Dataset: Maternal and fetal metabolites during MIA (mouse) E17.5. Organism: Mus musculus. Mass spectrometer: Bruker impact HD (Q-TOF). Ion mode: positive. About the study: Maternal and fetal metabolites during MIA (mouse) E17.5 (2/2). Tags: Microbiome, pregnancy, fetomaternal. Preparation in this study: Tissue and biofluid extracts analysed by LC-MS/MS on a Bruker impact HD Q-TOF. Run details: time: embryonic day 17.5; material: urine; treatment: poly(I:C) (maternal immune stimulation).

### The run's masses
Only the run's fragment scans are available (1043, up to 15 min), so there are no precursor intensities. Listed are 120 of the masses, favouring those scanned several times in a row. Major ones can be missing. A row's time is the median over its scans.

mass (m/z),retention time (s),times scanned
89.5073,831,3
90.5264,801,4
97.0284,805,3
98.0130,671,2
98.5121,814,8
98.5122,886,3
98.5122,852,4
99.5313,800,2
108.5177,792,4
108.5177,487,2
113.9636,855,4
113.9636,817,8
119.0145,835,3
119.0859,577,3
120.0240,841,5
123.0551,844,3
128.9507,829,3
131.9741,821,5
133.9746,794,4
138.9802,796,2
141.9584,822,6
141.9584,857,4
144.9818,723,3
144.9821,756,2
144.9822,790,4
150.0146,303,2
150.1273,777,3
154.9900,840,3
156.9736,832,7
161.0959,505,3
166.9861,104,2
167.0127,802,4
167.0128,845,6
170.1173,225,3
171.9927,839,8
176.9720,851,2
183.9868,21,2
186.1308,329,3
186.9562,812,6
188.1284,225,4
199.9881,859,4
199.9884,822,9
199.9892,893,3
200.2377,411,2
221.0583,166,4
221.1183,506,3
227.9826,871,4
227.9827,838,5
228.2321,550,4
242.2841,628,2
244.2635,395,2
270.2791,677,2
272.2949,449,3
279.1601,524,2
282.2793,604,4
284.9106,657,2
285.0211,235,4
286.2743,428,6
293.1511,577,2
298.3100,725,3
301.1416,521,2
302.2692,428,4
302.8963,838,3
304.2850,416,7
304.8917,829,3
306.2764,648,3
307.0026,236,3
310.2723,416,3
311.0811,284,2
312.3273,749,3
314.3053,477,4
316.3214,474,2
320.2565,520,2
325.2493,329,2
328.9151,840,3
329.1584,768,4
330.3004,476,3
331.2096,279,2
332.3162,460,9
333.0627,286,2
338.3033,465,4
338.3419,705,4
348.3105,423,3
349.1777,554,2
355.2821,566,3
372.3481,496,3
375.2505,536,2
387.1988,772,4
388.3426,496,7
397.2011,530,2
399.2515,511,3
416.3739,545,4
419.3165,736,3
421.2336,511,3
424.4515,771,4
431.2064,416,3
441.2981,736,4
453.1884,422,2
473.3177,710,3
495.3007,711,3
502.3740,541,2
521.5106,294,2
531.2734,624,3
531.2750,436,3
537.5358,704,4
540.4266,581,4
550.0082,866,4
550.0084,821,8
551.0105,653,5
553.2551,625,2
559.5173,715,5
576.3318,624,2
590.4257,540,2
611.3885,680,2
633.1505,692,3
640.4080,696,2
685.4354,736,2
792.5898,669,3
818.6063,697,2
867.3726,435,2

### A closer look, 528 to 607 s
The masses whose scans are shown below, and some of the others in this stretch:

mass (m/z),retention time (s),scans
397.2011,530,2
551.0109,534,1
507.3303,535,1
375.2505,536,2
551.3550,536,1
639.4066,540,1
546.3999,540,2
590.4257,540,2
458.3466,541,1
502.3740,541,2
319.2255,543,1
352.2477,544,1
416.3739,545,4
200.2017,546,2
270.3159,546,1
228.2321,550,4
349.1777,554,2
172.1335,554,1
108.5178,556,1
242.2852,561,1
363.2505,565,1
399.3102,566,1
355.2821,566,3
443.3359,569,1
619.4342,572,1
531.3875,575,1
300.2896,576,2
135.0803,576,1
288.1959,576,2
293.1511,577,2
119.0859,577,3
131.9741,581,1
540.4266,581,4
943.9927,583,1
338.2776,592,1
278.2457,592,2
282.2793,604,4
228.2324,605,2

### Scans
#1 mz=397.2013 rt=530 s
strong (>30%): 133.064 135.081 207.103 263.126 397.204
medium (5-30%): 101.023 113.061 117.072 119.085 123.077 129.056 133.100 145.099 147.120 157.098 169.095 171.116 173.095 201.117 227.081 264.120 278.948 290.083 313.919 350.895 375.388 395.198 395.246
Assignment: Ion formula probably C24H29O5+.
Peak formulas, by exact mass:
101.023: C4H5O3+
113.061: C6H9O2+
119.085: C9H11+
133.064: C9H9O+
133.100: C10H13+
135.081: C9H11O+
171.116: C13H15+
173.095: C12H13O+
207.103: C12H15O3+
263.126: C15H19O4+
397.204: C24H29O5+ (precursor)

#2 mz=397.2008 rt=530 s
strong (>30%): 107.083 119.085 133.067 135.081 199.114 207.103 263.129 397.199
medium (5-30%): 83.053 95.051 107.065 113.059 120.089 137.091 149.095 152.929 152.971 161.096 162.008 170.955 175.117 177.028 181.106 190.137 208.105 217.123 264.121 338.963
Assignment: Ion formula probably C24H29O5+.
Peak formulas, by exact mass:
113.059: C6H9O2+
119.085: C9H11+
135.081: C9H11O+
161.096: C11H13O+
181.106: C7H17O5+
207.103: C12H15O3+
217.123: C14H17O2+
263.129: C15H19O4+
397.199: C24H29O5+ (precursor)

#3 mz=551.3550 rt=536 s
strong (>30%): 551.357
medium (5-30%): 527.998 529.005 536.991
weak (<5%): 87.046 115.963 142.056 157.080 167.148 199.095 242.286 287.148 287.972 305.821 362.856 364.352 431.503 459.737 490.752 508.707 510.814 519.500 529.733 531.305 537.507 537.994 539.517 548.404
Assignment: Ion formula probably C29H52NaO8+. Another ion of the same compound would help confirm this.

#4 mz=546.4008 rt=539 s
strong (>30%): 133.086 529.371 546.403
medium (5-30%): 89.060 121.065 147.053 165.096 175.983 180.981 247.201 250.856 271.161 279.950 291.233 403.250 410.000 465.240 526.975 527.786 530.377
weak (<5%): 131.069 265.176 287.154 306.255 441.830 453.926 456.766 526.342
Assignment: C29H56NO8+; most likely C29H52O8 as [M+NH4]+. No structure assigned.
Peak formulas, by exact mass:
121.065: C8H9O+
175.983: C4H2NO7+
291.233: C19H31O2+
529.371: C29H53O8+ (loss of NH3)
546.403: C29H56NO8+ (precursor)
Possible structures for C29H52O8 [M+NH4]+ (probability):
38% CCCCCCCCCc1ccc(OCCOCCOCCOCCOCCOCCOCCO)cc1
62% none of these

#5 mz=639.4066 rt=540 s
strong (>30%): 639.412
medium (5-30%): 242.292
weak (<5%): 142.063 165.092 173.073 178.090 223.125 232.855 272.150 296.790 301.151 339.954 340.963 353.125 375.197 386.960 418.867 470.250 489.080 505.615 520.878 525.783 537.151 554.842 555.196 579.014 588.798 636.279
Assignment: Ion formula probably C33H60NaO10+. Another ion of the same compound would help confirm this.

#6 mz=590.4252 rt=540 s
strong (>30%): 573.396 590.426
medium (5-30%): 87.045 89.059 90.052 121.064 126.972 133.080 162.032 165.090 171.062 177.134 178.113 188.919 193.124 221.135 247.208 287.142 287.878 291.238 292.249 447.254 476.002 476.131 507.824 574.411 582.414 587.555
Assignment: Ion formula probably C31H60NO9+.

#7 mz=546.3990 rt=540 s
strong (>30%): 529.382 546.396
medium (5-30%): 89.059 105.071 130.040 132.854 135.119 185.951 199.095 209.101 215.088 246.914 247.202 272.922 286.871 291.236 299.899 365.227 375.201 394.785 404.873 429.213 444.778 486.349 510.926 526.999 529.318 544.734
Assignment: Ion formula probably C29H56NO8+. A better scan would help confirm this. Much of the strong signal is not assigned to this ion.

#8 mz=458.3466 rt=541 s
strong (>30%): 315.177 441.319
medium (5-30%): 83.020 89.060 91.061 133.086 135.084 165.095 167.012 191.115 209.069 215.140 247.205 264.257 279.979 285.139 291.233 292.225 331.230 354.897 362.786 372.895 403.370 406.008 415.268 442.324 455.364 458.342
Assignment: Ion formula probably C25H48NO6+.

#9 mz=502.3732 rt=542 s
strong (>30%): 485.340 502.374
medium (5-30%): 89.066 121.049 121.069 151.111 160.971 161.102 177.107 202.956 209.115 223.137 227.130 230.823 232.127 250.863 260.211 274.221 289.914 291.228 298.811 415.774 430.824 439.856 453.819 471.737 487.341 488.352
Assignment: Ion formula probably C27H52NO7+. A better scan would help confirm this.

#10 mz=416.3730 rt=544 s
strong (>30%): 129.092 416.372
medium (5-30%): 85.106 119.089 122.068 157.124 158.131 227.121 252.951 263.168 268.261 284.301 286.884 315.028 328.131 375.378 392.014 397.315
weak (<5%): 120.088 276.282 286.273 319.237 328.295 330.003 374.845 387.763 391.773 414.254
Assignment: Ion formula probably C24H50NO4+.
Peak formulas, by exact mass:
129.092: C7H13O2+
286.273: C17H36NO2+
416.372: C24H50NO4+ (precursor)

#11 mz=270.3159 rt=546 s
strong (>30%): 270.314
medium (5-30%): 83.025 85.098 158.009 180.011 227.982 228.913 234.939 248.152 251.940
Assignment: Ion formula probably C18H40N+.

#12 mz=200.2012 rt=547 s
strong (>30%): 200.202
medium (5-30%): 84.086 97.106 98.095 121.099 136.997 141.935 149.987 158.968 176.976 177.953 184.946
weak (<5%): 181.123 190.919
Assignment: Ion formula probably C12H26NO+.

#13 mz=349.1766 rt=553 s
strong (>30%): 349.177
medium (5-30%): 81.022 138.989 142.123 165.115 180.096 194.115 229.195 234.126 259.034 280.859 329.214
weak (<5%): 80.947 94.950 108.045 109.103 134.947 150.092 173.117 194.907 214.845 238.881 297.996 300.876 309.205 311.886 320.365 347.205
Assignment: No annotation.

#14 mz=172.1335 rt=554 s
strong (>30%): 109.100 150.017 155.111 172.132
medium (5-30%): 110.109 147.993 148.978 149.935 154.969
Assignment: Ion formula C9H18NO2+; adduct and structure open.

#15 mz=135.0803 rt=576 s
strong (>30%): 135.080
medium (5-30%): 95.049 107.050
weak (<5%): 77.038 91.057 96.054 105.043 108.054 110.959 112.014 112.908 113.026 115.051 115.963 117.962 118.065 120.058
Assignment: C9H11O+; most likely C9H10O as [M+H]+. No structure assigned.
Peak formulas, by exact mass:
77.038: C6H5+ (loss of C3H6O)
95.049: C6H7O+ (loss of C3H4)
107.050: C7H7O+ (loss of C2H4)
135.080: C9H11O+ (precursor)
Possible structures for C9H10O [M+H]+ (probability):
11% 5-methyl-5,6-dihydro-1-benzofuran, CC1C=c2ccoc2=CC1
8% 6-methyl-5,6-dihydro-1-benzofuran, CC1C=c2occc2=CC1
8% Chavicol, C=CCc1ccc(O)cc1
7% anol, CC=Cc1ccc(O)cc1
66% none of these

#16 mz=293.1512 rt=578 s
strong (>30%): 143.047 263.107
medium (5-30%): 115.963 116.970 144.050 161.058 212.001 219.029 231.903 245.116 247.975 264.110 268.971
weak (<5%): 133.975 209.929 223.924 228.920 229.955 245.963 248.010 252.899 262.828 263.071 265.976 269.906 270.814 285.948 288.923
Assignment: C18H22NaO2+; most likely C18H22O2 as [M+Na]+. No structure assigned. Class: Benzene and substituted derivatives. Another ion of the same compound would help confirm this.
Peak formulas, by exact mass:
143.047: C8H8NaO+
161.058: C8H10NaO2+

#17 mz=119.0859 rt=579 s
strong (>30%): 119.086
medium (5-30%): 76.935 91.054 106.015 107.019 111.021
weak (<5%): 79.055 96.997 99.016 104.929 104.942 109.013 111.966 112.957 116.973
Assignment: Ion formula probably C9H11+.

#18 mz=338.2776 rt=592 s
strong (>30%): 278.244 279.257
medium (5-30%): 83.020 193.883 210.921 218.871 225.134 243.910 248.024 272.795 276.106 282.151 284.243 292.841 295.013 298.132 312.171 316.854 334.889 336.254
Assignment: Ion formula probably C21H37O3+. The selected precursor is its M+1 isotope peak.

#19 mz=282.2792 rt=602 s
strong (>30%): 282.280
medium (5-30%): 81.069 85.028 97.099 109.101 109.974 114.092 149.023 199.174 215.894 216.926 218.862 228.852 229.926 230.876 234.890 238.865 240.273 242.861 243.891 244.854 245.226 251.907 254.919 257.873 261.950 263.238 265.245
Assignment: Ion formula probably C18H36NO+.

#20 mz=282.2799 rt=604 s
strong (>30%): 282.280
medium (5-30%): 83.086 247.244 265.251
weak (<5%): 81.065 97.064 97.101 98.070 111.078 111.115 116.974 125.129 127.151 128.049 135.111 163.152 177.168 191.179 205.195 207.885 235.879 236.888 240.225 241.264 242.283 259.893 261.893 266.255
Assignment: Ion formula probably C18H36NO+.

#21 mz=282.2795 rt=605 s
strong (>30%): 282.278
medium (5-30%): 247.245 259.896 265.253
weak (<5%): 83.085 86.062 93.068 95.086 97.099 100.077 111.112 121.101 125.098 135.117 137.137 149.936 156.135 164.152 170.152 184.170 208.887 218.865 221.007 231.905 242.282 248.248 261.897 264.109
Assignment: Ion formula C18H36NO+; adduct and structure open.

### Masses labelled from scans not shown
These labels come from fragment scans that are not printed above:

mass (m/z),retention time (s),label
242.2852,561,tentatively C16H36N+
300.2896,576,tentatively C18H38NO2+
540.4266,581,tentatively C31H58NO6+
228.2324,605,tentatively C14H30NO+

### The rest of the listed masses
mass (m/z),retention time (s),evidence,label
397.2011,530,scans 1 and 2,tentatively C24H29O5+
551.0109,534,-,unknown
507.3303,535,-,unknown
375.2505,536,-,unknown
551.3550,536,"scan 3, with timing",probably [M+Na]+ of the molecule that gives 546.3999 (C29H52O8)
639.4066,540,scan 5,tentatively C33H60NaO10+
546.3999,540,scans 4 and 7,probably C29H52O8 [M+NH4]+
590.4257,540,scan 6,tentatively C31H60NO9+
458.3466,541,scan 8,tentatively C25H48NO6+
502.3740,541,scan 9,tentatively C27H52NO7+
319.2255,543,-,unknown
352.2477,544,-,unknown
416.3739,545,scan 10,tentatively C24H50NO4+
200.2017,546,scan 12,tentatively C12H26NO+
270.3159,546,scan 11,tentatively C18H40N+
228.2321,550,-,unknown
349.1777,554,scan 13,unknown
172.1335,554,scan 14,probably C9H18NO2+
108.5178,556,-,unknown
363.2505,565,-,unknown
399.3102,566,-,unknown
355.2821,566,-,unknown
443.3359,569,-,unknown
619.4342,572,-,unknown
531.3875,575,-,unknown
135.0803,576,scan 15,probably C9H10O [M+H]+
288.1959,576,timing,probably [M+NH4]+ of the molecule that gives 293.1511 (C18H22O2)
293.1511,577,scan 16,probably C18H22O2 [M+Na]+
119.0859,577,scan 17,tentatively C9H11+
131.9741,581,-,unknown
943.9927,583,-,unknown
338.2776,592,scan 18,perhaps an isotope peak of C21H37O3+
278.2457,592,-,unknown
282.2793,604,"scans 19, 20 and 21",tentatively C18H36NO+

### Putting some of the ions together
- At 540 s, 2 masses probably come from one molecule, C29H52O8: 546.3999 [M+NH4]+ and 551.3550 [M+Na]+.
- At 577 s, 2 masses probably come from one molecule, C18H22O2: 293.1511 [M+Na]+ and 288.1959 [M+NH4]+.